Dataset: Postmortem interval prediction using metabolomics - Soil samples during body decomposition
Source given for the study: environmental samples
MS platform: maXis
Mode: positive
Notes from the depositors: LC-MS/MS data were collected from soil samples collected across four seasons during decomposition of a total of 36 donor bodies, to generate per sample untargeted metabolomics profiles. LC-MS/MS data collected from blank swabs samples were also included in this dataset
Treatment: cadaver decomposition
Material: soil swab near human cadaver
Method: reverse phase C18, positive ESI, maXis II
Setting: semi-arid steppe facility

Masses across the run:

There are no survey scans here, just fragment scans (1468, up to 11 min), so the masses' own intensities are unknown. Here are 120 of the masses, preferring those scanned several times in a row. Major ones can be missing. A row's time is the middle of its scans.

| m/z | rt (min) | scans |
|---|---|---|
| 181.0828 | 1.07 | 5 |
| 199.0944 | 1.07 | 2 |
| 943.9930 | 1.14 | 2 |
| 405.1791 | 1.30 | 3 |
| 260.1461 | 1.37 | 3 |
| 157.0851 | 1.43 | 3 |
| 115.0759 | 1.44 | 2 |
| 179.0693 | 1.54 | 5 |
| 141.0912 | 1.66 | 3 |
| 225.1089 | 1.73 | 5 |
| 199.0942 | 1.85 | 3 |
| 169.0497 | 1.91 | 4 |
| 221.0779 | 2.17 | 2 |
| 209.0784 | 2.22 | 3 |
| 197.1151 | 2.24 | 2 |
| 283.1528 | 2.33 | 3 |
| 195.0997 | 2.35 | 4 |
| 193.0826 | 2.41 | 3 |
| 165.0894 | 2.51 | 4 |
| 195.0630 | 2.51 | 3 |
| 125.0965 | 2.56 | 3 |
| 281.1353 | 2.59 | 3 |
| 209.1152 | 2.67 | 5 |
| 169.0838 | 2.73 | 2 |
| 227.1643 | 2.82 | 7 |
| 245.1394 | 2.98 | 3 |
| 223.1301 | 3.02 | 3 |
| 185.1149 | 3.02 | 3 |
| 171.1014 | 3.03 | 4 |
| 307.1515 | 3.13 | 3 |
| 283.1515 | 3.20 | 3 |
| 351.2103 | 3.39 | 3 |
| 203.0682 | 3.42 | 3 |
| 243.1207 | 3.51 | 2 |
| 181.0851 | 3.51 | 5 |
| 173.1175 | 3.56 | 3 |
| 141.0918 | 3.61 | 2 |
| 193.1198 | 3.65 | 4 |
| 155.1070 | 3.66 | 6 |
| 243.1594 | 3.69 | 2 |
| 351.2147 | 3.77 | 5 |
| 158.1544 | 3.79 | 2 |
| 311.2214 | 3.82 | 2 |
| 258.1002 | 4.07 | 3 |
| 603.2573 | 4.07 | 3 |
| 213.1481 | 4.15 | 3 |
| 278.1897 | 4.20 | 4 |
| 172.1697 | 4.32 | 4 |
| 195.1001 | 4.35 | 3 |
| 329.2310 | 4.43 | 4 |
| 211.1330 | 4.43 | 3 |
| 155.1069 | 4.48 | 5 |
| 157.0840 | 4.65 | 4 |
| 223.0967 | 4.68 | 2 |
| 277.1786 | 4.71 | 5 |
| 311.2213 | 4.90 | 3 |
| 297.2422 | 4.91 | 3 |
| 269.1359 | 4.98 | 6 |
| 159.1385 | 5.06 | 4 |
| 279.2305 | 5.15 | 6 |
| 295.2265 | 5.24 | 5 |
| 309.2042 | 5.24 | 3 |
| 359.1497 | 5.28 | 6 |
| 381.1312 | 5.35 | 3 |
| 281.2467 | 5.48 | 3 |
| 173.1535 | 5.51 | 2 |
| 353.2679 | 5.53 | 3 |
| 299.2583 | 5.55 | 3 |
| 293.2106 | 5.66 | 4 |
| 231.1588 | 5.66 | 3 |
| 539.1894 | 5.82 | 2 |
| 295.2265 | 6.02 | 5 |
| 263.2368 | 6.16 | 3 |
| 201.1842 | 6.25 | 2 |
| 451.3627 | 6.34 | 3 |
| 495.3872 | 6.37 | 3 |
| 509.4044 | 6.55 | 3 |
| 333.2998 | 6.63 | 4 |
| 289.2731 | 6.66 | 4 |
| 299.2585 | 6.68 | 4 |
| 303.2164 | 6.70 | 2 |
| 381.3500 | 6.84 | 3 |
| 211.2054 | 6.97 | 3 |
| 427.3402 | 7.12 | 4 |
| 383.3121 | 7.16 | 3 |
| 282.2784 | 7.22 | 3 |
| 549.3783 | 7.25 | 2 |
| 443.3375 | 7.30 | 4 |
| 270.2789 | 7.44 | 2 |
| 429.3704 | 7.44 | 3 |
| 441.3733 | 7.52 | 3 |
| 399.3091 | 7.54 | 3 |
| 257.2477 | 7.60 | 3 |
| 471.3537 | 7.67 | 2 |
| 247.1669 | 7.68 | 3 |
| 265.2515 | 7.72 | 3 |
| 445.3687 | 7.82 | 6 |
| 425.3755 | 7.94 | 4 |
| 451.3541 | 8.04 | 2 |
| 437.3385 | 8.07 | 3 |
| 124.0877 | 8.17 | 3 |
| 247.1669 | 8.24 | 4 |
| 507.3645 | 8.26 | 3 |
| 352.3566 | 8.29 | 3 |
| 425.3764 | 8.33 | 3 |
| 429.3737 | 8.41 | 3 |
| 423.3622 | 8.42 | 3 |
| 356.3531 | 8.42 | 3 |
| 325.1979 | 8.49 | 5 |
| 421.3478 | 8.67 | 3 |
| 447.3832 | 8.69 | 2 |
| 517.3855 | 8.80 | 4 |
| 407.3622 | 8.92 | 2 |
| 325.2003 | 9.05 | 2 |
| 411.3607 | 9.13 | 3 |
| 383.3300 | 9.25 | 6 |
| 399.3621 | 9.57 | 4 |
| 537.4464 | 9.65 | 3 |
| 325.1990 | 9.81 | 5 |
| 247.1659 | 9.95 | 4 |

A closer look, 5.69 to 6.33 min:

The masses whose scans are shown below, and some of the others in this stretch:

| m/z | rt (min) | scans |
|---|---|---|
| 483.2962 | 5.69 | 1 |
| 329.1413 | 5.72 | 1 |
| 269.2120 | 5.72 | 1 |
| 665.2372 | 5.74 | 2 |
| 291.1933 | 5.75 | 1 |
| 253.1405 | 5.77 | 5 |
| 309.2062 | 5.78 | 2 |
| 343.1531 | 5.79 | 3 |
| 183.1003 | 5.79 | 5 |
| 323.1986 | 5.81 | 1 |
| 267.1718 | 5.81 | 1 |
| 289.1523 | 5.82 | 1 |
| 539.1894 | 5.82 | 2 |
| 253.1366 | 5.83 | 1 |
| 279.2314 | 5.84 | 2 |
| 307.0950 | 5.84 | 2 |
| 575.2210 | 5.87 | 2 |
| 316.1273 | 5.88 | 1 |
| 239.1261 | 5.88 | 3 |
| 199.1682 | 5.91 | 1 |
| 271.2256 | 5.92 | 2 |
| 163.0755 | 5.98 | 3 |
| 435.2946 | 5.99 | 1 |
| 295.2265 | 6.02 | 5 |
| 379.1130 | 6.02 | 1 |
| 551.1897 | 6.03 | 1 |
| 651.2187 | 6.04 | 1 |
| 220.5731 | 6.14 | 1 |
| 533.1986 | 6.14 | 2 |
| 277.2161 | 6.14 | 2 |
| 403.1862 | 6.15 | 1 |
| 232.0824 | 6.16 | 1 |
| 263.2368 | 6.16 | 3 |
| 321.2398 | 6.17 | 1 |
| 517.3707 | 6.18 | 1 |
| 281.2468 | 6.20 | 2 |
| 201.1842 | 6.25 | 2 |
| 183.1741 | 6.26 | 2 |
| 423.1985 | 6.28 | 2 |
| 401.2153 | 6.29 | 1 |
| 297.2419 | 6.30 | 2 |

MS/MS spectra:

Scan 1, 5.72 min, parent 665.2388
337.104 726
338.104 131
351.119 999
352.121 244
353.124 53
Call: Candidate ion formulas, none certain: C30H42NaO15+ 0.09. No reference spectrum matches.

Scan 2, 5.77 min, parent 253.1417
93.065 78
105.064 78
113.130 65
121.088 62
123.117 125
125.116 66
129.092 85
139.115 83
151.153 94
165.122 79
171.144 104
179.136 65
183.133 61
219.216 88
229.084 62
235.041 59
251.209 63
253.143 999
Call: Tentative composition C12H22NaO4+. Another ion of the same compound would help confirm this.

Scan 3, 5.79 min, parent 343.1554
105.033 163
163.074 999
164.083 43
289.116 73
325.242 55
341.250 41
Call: Tentatively Di(propylene glycol) dibenzoate, CC(COCC(C)OC(=O)c1ccccc1)OC(=O)c1ccccc1 (C20H22O5, [M+H]+). Confidence 0.54.
Candidates for C20H22O5 [M+H]+, with the chance of each: Di(propylene glycol) dibenzoate, CC(COCC(C)OC(=O)c1ccccc1)OC(=O)c1ccccc1, p=54%; 3-(3-benzoyloxypropoxy)propyl benzoate, O=C(OCCCOCCCOC(=O)c1ccccc1)c1ccccc1, p=6%; 2-(2-benzoyloxypropoxy)propyl benzoate, CC(COC(=O)c1ccccc1)OCC(C)OC(=O)c1ccccc1, p=4%; something else, p=36%
Peak assignments: 105.033 = C7H5O+; 163.074 = C10H11O2+

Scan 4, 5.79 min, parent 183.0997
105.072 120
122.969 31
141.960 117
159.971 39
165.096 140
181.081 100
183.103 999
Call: Tentative composition C10H15O3+. May be an in-source fragment.

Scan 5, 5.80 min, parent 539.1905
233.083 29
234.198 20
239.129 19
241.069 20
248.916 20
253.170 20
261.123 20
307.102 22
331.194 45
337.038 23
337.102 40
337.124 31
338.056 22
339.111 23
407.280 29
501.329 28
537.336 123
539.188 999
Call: The ion is C27H32NaO10+. Another ion of the same compound would help confirm this.

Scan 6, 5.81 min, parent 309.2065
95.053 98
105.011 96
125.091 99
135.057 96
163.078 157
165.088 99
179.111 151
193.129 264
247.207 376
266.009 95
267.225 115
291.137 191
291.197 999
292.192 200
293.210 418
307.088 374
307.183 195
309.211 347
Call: Tentative composition C18H29O4+. A better scan would help confirm this.

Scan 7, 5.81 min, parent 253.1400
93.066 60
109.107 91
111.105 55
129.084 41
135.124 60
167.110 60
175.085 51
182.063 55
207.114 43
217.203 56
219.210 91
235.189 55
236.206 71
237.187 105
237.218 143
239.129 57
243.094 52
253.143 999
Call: The ion is C12H22NaO4+. Another ion of the same compound would help confirm this.

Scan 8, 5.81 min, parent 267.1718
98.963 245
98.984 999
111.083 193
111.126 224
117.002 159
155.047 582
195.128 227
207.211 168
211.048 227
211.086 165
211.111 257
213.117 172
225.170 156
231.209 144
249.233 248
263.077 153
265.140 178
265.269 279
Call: Ion C12H28O4P+, likely [M+H]+ of C12H27O4P; structure open.

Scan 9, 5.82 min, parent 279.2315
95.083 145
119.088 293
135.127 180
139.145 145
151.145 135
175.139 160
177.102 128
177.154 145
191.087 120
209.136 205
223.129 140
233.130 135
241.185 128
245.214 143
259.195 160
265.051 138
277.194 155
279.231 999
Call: Tentative composition C18H31O2+. Some main peaks are unassigned, so the spectrum may be mixed.

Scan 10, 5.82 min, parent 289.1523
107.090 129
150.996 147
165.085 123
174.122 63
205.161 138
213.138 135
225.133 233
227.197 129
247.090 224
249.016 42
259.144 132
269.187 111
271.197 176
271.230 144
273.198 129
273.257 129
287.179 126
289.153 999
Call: Comes out with scan 8, and the two masses fit one molecule, C12H27O4P, as [M+H]+ there and [M+Na]+ here. So this ion is probably C12H27NaO4P+.

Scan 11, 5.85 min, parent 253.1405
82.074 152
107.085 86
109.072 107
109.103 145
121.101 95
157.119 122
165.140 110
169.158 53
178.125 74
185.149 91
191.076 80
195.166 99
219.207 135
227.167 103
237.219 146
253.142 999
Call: The ion is C12H22NaO4+. Another ion of the same compound would help confirm this.

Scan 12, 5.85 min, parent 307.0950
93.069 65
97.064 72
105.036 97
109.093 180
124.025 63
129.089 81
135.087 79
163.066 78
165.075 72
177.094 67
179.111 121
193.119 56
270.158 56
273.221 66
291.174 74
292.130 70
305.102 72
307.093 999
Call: Tentative composition C17H16NaO4+. A better scan would help confirm this.

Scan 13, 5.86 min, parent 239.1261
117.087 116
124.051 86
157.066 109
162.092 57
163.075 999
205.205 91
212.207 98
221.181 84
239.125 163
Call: Ion C13H19O4+, likely [M+H]+ of C13H18O4; structure open. Confidence 0.93. Likely class: Benzene and substituted derivatives. A better scan would help confirm this.
Peak assignments: 157.066 = C11H9O+; 163.075 = C10H11O2+; 239.125 = precursor

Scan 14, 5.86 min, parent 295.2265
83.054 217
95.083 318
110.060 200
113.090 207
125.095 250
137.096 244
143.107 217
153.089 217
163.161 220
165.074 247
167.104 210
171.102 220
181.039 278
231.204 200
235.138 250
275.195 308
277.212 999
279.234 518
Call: Tentative composition C18H31O3+. Some main peaks are unassigned, so the spectrum may be mixed.

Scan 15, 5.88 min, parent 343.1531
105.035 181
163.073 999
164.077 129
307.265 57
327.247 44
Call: The ion is C20H23O5+. A better scan would help confirm this. Some main peaks are unassigned, so the spectrum may be mixed.

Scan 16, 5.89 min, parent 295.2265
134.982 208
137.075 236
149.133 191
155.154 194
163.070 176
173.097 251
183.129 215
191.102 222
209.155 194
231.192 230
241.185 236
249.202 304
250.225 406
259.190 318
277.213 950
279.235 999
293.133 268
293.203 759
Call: Formula: undetermined. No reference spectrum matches.

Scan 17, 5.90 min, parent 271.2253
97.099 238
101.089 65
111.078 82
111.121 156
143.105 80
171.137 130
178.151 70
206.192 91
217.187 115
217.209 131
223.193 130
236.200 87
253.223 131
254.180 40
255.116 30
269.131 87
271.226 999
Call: Tentative composition C16H31O3+. A better scan would help confirm this.

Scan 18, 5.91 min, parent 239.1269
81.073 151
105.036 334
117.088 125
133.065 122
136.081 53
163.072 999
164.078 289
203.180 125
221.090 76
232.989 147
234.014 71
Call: The ion is C13H19O4+. A better scan would help confirm this. Some main peaks are unassigned, so the spectrum may be mixed.

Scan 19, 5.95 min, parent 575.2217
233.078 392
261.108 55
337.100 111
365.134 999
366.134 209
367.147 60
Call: Ion C31H36NaO9+, likely [M+Na]+ of C31H36O9; structure open. A better scan would help confirm this. Confidence 0.74.
Peak assignments: 233.078 = C11H14NaO4+; 261.108 = C13H18NaO4+; 365.134 = C20H22NaO5+; 367.147 = C20H24NaO5+

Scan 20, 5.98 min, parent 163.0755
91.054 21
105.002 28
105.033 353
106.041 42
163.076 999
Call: Ion C10H11O2+, likely [M+H]+ of C10H10O2; structure open. Confidence 0.86.
Peak assignments: 91.054 = C7H7+; 105.033 = C7H5O+; 163.076 = precursor

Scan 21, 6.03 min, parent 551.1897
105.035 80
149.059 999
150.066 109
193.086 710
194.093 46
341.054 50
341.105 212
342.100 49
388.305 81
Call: Ion C30H31O10+, likely [M+H]+ of C30H30O10; structure open. Confidence 0.95. Likely class: Benzene and substituted derivatives.
Candidates for C30H30O10 [M+H]+, with the chance of each: O=C(OCCOCCOC(=O)c1ccccc1C(=O)OCCOCCOC(=O)c1ccccc1)c1ccccc1 (in silico), p=22%; something else, p=78%
Peak assignments: 105.035 = C7H5O+; 149.059 = C9H9O2+; 193.086 = C11H13O3+; 341.105 = C19H17O6+

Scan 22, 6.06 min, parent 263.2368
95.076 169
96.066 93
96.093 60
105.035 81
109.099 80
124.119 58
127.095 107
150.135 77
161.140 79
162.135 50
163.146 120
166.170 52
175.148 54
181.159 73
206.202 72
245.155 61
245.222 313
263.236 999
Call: The ion is C18H31O+. A better scan would help confirm this.

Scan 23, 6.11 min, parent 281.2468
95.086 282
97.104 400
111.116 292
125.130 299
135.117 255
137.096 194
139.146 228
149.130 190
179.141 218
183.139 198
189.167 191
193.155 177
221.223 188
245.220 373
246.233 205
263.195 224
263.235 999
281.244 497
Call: The ion is C18H33O2+.

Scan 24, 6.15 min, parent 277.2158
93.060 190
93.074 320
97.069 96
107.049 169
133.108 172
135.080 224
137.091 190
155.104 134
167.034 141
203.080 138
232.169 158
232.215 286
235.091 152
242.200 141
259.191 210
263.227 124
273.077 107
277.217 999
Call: Tentative composition C18H29O2+. A better scan would help confirm this.

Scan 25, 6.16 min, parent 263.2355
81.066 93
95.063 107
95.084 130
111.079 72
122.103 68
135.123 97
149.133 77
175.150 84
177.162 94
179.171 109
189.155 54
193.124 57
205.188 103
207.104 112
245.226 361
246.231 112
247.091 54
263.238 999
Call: Tentative composition C18H31O+.

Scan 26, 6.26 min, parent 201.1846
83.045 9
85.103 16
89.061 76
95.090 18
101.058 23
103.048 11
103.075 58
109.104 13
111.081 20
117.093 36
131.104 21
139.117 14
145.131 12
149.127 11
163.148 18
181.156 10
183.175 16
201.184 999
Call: Ion C12H25O2+, likely [M+H]+ of C12H24O2; structure open.

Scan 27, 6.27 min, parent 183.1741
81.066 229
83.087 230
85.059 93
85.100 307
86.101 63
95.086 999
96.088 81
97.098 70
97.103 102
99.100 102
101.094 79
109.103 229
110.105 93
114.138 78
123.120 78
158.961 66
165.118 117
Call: Ion C12H23O+, likely [M+H-H2O]+ of C12H24O2; structure open. A better scan would help confirm this. Confidence 0.79.
Candidates for C12H24O2 [M+H-H2O]+, with the chance of each: Dodecanoic acid, CCCCCCCCCCCC(=O)O, p=23%; something else, p=77%
Peak assignments: 83.087 = C6H11+; 85.100 = C6H13+; 95.086 = C7H11+; 101.094 = C6H13O+

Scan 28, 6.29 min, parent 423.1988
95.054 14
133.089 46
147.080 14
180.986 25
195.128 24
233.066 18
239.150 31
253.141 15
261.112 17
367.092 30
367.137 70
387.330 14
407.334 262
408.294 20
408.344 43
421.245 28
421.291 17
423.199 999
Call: The ion is C20H32NaO8+. Another ion of the same compound would help confirm this.

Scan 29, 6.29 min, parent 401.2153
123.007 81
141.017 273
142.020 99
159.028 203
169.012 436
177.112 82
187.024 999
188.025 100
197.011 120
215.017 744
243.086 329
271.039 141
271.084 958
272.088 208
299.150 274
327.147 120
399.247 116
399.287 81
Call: Ion C20H33O8+, likely [M+H]+ of C20H32O8; structure open. Confidence 0.96. Likely class: Carboxylic acids and derivatives.
Peak assignments: 141.017 = C6H5O4+; 159.028 = C6H7O5+; 169.012 = C7H5O5+; 177.112 = C8H17O4+; 187.024 = C7H7O6+; 215.017 = C8H7O7+; 243.086 = C11H15O6+; 271.084 = C12H15O7+; 299.150 = C15H23O6+; 327.147 = C16H23O7+

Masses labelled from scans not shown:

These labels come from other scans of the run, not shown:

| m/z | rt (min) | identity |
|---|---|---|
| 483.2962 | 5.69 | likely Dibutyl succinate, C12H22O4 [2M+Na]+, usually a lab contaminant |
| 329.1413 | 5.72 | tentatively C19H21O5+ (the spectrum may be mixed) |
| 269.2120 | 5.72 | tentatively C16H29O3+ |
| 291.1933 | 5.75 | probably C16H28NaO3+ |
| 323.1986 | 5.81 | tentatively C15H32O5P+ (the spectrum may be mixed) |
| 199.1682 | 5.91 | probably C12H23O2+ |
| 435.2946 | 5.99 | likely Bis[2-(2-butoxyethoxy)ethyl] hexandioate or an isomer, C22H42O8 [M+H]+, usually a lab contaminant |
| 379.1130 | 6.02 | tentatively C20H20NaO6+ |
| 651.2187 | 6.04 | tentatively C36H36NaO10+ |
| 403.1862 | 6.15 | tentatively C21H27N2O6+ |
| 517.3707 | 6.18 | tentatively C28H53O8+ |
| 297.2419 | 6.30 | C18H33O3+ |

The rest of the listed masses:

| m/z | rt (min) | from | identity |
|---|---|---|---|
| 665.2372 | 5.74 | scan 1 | unknown |
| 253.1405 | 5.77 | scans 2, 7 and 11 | tentatively C12H22NaO4+ |
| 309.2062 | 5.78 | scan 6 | tentatively C18H29O4+ |
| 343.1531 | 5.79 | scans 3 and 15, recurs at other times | tentatively Di(propylene glycol) dibenzoate, C20H22O5 [M+H]+, usually a lab contaminant (perhaps background, or a peak's tail) |
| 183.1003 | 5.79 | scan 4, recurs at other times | tentatively C10H15O3+ (perhaps background, or a peak's tail) |
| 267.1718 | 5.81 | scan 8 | probably C12H27O4P [M+H]+ |
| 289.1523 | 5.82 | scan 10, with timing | probably [M+Na]+ of the molecule that gives 267.1718 (C12H27O4P) |
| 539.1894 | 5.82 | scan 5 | probably C27H32NaO10+ |
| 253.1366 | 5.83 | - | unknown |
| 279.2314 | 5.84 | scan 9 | tentatively C18H31O2+ (the spectrum may be mixed) |
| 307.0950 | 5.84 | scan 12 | tentatively C17H16NaO4+ |
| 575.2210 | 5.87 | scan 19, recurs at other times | probably C31H36O9 [M+Na]+ (perhaps background, or a peak's tail) |
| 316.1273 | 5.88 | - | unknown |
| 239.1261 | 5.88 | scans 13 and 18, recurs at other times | probably C13H18O4 [M+H]+ (perhaps background, or a peak's tail) |
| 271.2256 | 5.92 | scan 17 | tentatively C16H31O3+ |
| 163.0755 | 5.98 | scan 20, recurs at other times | probably C10H10O2 [M+H]+ (perhaps background, or a peak's tail) |
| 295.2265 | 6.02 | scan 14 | tentatively C18H31O3+ (the spectrum may be mixed) |
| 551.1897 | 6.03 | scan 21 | probably C30H30O10 [M+H]+ |
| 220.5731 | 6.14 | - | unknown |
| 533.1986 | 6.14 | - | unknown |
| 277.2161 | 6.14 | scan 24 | tentatively C18H29O2+ |
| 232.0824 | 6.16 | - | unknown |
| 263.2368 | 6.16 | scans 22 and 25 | probably C18H31O+ |
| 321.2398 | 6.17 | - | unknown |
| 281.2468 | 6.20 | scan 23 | probably C18H33O2+ |
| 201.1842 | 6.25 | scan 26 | probably C12H24O2 [M+H]+ |
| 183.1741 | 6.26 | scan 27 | probably C12H24O2 [M+H-H2O]+ |
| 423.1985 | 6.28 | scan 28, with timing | probably [M+Na]+ of the molecule that gives 401.2153 (C20H32O8) |
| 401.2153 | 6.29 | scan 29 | probably C20H32O8 [M+H]+ |

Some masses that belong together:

- At 5.81 min, 2 masses probably come from one molecule, C12H27O4P: 267.1718 [M+H]+ and 289.1523 [M+Na]+.
- At 6.29 min, 2 masses probably come from one molecule, C20H32O8: 401.2153 [M+H]+ and 423.1985 [M+Na]+.